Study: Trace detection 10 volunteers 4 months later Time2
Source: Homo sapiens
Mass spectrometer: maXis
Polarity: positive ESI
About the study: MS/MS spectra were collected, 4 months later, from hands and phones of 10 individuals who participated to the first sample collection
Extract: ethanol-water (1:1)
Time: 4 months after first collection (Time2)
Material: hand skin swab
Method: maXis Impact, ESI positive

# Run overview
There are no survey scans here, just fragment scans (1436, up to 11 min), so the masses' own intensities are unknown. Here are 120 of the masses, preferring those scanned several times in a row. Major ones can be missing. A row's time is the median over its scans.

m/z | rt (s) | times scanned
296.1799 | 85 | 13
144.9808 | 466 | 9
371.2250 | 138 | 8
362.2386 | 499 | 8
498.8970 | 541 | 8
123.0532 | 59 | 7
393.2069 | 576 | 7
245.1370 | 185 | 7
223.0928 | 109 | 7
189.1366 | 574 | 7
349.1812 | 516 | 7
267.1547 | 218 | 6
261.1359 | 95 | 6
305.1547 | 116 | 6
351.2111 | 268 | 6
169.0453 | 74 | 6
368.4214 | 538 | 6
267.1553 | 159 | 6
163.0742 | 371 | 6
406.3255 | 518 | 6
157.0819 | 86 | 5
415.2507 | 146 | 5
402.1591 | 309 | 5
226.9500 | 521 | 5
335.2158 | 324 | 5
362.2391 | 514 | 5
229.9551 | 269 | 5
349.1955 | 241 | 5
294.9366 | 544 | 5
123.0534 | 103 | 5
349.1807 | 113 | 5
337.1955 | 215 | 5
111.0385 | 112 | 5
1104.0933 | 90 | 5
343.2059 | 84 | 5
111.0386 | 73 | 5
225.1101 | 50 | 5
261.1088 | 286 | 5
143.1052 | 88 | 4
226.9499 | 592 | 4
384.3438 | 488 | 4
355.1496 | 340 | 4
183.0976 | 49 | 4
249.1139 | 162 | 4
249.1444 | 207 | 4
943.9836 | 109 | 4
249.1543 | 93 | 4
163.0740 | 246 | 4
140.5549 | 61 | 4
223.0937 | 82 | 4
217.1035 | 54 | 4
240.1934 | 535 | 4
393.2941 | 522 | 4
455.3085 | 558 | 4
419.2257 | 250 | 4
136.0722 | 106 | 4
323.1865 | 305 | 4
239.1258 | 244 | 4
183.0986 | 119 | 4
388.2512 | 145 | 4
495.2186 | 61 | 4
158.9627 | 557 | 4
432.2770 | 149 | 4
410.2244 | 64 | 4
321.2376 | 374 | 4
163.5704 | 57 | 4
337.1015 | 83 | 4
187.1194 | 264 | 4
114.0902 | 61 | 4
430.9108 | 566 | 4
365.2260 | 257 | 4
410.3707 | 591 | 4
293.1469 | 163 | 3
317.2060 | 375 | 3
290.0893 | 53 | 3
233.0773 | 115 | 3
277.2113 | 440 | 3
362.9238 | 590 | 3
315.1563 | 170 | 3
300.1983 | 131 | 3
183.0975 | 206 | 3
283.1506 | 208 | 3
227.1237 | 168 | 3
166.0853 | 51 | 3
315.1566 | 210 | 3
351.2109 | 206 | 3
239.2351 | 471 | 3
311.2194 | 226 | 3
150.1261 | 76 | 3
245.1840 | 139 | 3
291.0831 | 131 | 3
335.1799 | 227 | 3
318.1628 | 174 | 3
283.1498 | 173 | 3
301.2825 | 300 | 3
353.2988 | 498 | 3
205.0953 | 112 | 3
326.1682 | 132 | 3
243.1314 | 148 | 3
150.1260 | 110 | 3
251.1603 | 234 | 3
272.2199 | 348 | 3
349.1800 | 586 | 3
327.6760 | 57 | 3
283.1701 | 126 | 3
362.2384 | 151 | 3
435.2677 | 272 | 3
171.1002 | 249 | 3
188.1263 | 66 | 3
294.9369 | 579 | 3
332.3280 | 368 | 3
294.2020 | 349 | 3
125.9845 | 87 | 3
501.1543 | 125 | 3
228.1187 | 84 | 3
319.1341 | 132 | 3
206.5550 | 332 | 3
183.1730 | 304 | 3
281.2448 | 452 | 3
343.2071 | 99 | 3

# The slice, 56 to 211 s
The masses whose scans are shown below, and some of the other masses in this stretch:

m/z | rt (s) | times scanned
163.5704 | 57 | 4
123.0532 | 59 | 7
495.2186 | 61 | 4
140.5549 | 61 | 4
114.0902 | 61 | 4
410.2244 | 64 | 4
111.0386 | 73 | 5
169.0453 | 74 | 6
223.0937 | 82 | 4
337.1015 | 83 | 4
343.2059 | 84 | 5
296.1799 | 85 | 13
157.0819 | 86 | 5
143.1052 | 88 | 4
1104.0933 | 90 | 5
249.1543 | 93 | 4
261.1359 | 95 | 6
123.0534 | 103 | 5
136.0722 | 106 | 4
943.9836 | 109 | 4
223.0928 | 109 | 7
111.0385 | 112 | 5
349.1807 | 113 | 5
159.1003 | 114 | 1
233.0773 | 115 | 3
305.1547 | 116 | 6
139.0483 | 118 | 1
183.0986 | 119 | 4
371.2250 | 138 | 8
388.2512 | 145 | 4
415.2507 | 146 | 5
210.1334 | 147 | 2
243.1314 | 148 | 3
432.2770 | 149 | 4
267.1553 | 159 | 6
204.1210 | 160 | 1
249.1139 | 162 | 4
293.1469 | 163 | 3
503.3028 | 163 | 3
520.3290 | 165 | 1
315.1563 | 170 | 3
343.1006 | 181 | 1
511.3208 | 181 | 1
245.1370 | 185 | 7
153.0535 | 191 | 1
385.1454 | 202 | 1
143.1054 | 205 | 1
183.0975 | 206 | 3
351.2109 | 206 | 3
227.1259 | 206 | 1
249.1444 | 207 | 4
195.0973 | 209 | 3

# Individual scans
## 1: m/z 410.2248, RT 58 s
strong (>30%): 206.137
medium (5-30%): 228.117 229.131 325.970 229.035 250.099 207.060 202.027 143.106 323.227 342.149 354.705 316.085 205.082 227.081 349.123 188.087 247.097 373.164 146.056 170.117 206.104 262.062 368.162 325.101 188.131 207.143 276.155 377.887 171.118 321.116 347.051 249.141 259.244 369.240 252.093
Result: Tentative composition C24H29FN3O2+.
Peaks:
252.093 C15H11FN3+
229.131 C14H17N2O+
228.117 C15H15FN+
227.081 C13H11N2O2+
207.060 C15H8F+
188.087 C12H11FN+
170.117 C9H16NO2+
143.106 C8H15O2+

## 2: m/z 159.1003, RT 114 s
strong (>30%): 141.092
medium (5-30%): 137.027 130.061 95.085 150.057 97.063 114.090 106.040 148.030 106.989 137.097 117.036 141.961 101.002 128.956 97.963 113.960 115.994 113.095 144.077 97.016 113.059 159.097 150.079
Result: Tentative composition C8H15O3+.

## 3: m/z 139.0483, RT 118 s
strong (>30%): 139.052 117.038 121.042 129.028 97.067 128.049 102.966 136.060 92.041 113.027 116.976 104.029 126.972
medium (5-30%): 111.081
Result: Tentative composition C6H7N2O2+. A better scan would help confirm this. Some main peaks are unassigned, so the spectrum may be mixed.

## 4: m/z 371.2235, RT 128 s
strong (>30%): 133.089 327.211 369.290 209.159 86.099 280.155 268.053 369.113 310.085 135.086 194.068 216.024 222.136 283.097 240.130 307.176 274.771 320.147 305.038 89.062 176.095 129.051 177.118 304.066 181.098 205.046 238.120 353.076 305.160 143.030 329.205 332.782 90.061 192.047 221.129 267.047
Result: Tentative composition C16H35O9+. A better scan would help confirm this. Some main peaks are unassigned, so the spectrum may be mixed.

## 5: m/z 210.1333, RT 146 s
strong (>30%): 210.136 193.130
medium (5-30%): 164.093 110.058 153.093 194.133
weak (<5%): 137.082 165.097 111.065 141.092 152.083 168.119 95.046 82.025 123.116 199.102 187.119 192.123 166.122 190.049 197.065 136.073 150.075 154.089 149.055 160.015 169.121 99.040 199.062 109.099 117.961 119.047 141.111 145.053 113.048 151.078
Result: [M+H]+ of C9H15N5O; best candidate, uncertain: minoxidil, N=c1nc(N2CCCCC2)cc(N)n1O.
Peaks:
210.136 precursor
192.123 C9H14N5+ (loss of H2O)
164.093 C7H10N5+ (loss of C2H6O)
152.083 C7H10N3O+ (loss of C2H6N2)
137.082 C6H9N4+ (loss of C3H7NO)
111.065 C4H7N4+ (loss of C5H9NO)
Possible structures for C9H15N5O [M+H]+ (probability):
0.85 minoxidil, N=c1nc(N2CCCCC2)cc(N)n1O
0.15 something else

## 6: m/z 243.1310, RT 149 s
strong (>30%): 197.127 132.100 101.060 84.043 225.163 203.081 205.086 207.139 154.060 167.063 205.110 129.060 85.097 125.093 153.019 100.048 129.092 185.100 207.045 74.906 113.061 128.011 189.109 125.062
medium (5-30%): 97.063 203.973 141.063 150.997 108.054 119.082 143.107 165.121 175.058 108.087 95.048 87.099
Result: Tentative composition C11H19N2O4+. A better scan would help confirm this. Some main peaks are unassigned, so the spectrum may be mixed.

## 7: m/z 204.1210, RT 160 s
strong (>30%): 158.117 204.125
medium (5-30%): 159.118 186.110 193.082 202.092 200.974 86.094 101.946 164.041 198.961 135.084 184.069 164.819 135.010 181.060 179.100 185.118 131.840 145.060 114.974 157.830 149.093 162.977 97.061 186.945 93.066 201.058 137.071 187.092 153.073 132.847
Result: Tentative composition C9H18NO4+.

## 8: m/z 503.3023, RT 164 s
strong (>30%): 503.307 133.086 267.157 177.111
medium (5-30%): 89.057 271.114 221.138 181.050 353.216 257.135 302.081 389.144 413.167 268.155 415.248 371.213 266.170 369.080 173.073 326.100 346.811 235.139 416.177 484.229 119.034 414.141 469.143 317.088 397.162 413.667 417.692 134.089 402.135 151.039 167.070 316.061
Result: [M+H]+ of C22H46O12, probably undecaethylene glycol, OCCOCCOCCOCCOCCOCCOCCOCCOCCOCCOCCO. Likely class: Organooxygen compounds.
Peaks:
503.307 precursor
353.216 C16H33O8+ from *CCOCCOCCOCCOCCOCCOCCOCCO
267.157 C15H23O4+
257.135 C13H21O5+
221.138 C10H21O5+ from *CCOCCOCCOCCOCCO
181.050 C9H9O4+
177.111 C8H17O4+ from *CCOCCOCCOCCO
167.070 C9H11O3+
151.039 C8H7O3+
133.086 C6H13O3+ from *CCOCCOCCO
119.034 C4H7O4+
Possible structures for C22H46O12 [M+H]+ (probability):
0.83 undecaethylene glycol, OCCOCCOCCOCCOCCOCCOCCOCCOCCOCCOCCO
0.17 something else

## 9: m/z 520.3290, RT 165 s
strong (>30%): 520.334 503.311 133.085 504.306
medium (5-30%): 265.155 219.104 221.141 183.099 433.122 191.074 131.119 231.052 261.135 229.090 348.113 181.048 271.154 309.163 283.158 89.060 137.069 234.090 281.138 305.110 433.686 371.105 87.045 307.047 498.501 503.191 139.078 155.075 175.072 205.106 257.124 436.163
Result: Elutes with scan 8, and the two masses fit one molecule, C22H46O12, as [M+H]+ there and [M+NH4]+ here. The ion is then C22H50NO12+.
Peaks:
520.334 precursor
504.306 C21H46NO12+ (loss of CH4)
503.311 C22H47O12+ (loss of NH3)
305.110 C9H21O11+
281.138 C15H21O5+
271.154 C14H23O5+
261.135 C12H21O6+
257.124 C9H21O8+
229.090 C7H17O8+
205.106 C9H17O5+
181.048 C9H9O4+
133.085 C6H13O3+
89.060 C4H9O2+
87.045 C4H7O2+

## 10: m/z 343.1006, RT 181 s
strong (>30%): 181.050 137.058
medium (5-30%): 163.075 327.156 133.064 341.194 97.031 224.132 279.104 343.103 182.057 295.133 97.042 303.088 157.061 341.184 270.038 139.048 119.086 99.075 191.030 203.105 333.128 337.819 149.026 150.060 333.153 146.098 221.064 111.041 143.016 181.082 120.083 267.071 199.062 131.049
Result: Tentative composition C15H19O9+. A better scan would help confirm this.
Peaks:
343.103 precursor
267.071 C9H15O9+ (loss of C6H4)
221.064 C8H13O7+
203.105 C13H15O2+
199.062 C9H11O5+
181.050 C9H9O4+
163.075 C10H11O2+
137.058 C8H9O2+
133.064 C9H9O+
131.049 C9H7O+
119.086 C9H11+

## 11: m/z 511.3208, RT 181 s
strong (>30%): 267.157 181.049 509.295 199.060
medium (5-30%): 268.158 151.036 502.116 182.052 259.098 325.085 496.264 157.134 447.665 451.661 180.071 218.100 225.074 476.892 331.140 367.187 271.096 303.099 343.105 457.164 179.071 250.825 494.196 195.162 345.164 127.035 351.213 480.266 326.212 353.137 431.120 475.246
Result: Composition C26H48NaO8+; not identified further. A better scan would help confirm this.
Peaks:
351.213 C18H32NaO5+
181.049 C9H9O4+
179.071 C10H11O3+
151.036 C6H8NaO3+
127.035 C4H8NaO3+

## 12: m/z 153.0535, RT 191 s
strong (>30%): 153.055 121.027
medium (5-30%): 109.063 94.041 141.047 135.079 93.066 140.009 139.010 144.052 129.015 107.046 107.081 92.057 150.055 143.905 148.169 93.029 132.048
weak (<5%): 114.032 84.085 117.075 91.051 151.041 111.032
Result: Tentative composition C8H9O3+.

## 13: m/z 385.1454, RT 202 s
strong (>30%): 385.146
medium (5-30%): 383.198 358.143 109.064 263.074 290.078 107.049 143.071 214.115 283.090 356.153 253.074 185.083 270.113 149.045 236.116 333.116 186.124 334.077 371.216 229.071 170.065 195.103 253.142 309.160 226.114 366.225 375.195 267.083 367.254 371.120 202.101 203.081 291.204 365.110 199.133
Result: Composition C16H26NaO9+; not identified further. This ion alone may not settle the call.

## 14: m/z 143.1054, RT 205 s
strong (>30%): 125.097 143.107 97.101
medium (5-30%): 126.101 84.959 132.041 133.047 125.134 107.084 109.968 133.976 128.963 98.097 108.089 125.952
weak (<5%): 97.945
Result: Ion C8H15O2+, likely [M+H]+ of C8H14O2; structure open.
Peaks:
143.107 precursor
125.097 C8H13O+ (loss of H2O)
107.084 C8H11+ (loss of 2 H2O)
97.101 C7H13+ (loss of CH2O2)
Possible structures for C8H14O2 [M+H]+ (probability):
0.19 CCCC1CCCC(=O)O1
0.04 4,5,6-trimethyloxan-2-one, CC1CC(=O)OC(C)C1C
0.04 5-hydroxyoct-3-enal, CCCC(O)C=CCC=O
0.73 something else

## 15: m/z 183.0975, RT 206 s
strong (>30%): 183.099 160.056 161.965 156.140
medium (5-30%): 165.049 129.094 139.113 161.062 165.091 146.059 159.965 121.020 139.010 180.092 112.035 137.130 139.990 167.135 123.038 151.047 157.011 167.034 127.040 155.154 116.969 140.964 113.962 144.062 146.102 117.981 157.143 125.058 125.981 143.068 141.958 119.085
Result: Tentative composition C6H11N6O+. The call may need more than this one scan. Some main peaks are unassigned, so the spectrum may be mixed.

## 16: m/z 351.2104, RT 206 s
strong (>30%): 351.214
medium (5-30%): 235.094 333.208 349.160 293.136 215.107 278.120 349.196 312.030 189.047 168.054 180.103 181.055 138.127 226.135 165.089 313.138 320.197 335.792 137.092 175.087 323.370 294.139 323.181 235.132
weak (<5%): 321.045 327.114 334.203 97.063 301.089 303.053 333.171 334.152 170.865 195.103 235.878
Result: Tentative composition C18H32NaO5+. The call may need more than this one scan.

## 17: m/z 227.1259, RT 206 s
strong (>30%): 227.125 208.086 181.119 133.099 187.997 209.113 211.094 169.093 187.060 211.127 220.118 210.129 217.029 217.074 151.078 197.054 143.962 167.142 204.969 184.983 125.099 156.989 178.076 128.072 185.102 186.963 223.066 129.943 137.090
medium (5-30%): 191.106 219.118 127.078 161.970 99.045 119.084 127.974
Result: Tentative composition C12H19O4+. A better scan would help confirm this. Some main peaks are unassigned, so the spectrum may be mixed.

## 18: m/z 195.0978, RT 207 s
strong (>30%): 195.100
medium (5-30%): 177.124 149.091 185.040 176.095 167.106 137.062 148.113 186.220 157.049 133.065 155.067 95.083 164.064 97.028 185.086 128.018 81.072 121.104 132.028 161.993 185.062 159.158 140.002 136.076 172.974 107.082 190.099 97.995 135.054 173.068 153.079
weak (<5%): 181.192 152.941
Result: Tentative composition C9H16NaO3+. This ion alone may not settle the call. Some main peaks are unassigned, so the spectrum may be mixed.

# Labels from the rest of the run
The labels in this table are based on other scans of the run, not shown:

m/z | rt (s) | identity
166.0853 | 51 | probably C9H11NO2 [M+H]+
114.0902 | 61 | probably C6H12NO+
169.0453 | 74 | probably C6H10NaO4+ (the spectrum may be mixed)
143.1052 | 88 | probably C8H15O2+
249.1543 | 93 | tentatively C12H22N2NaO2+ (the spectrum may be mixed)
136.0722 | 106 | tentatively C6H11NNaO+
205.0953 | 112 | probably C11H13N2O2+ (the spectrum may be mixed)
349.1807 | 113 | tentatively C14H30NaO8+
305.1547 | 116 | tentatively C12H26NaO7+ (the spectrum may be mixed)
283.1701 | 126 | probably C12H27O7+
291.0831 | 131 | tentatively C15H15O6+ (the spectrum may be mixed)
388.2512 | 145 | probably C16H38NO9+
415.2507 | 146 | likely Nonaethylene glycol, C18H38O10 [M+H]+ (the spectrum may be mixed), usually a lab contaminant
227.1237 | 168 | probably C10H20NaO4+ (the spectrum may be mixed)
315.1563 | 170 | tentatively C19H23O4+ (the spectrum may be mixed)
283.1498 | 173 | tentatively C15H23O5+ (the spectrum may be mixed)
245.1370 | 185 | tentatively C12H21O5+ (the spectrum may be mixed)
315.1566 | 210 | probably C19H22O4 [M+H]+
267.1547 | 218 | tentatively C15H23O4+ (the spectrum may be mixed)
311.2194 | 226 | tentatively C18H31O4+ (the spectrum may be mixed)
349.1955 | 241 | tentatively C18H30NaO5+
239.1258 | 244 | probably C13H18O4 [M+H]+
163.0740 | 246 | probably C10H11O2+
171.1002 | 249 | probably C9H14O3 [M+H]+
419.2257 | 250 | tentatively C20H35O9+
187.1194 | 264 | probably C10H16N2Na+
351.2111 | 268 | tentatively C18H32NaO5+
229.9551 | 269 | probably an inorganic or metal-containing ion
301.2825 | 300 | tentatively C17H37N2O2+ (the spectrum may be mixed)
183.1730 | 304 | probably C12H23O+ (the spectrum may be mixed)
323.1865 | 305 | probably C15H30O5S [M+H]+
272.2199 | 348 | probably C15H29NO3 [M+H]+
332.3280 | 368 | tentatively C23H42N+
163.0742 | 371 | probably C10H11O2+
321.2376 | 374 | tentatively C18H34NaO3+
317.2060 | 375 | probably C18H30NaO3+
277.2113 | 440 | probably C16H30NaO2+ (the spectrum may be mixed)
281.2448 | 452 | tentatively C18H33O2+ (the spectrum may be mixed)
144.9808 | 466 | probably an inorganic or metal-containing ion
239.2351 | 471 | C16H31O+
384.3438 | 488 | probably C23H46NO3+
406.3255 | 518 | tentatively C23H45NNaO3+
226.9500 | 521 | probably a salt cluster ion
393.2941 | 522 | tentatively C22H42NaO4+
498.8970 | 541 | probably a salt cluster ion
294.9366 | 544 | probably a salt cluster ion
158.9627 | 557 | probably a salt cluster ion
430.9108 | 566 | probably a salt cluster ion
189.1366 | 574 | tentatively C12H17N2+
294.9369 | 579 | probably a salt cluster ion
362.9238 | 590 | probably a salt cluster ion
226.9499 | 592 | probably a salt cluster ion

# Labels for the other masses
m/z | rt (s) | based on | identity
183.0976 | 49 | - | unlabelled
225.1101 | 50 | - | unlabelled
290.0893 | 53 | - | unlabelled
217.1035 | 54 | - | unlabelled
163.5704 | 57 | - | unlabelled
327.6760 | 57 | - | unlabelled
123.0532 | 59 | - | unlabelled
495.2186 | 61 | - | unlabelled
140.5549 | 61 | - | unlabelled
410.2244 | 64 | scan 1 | tentatively C24H29FN3O2+
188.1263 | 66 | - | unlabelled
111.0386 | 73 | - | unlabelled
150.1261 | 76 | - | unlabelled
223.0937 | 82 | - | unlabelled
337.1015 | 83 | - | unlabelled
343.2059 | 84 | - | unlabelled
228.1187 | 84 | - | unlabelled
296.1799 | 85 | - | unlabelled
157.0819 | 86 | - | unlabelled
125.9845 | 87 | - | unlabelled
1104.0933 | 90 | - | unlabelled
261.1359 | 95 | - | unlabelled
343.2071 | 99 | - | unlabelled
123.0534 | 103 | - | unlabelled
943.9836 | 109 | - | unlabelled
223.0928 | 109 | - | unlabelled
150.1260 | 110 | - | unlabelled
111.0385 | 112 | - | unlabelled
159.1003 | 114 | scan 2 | tentatively C8H15O3+
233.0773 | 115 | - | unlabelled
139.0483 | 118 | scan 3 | tentatively C6H7N2O2+ (the spectrum may be mixed)
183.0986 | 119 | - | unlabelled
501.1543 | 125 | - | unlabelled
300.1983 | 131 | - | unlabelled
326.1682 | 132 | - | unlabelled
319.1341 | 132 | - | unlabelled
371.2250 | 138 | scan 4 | tentatively C16H35O9+ (the spectrum may be mixed), in a PEG-type series, so probably a contaminant
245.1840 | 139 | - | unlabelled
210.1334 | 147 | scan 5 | tentatively minoxidil, C9H15N5O [M+H]+
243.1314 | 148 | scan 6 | tentatively C11H19N2O4+ (the spectrum may be mixed)
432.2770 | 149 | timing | probably [M+NH4]+ of the molecule that gives 415.2507 (likely Nonaethylene glycol), usually a lab contaminant
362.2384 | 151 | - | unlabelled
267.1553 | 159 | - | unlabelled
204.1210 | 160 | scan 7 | tentatively C9H18NO4+
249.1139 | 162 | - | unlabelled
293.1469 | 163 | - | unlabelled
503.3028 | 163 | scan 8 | likely undecaethylene glycol, C22H46O12 [M+H]+, usually a lab contaminant
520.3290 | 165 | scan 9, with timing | probably [M+NH4]+ of the molecule that gives 503.3028 (likely undecaethylene glycol), usually a lab contaminant
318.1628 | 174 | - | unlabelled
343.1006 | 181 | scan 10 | tentatively C15H19O9+
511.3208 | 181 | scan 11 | probably C26H48NaO8+
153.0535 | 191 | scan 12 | tentatively C8H9O3+
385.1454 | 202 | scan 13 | probably C16H26NaO9+
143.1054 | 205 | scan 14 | probably C8H14O2 [M+H]+
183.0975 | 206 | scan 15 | tentatively C6H11N6O+ (the spectrum may be mixed)
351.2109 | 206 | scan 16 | tentatively C18H32NaO5+
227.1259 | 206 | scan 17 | tentatively C12H19O4+ (the spectrum may be mixed)
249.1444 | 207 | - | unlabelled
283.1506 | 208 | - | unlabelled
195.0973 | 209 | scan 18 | tentatively C9H16NaO3+ (the spectrum may be mixed)
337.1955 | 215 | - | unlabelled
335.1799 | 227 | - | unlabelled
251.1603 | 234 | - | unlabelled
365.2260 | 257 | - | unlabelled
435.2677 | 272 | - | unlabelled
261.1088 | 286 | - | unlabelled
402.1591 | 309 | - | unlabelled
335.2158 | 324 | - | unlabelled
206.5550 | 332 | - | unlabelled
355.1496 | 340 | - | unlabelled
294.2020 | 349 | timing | probably [M+Na]+ of the molecule that gives 272.2199 (C15H29NO3)
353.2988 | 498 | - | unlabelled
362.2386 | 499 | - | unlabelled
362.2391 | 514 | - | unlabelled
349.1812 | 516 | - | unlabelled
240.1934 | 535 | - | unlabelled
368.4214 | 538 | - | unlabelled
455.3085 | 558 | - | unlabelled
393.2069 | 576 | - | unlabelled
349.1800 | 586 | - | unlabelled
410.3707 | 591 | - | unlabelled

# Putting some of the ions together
- At 146 s, 2 masses probably come from one molecule, likely Nonaethylene glycol (C18H38O10), usually a lab contaminant: 415.2507 [M+H]+ and 432.2770 [M+NH4]+.
- At 163 s, 2 masses probably come from one molecule, likely undecaethylene glycol (C22H46O12), usually a lab contaminant: 503.3028 [M+H]+ and 520.3290 [M+NH4]+.
- At 348 s, 2 masses probably come from one molecule, C15H29NO3: 272.2199 [M+H]+ and 294.2020 [M+Na]+.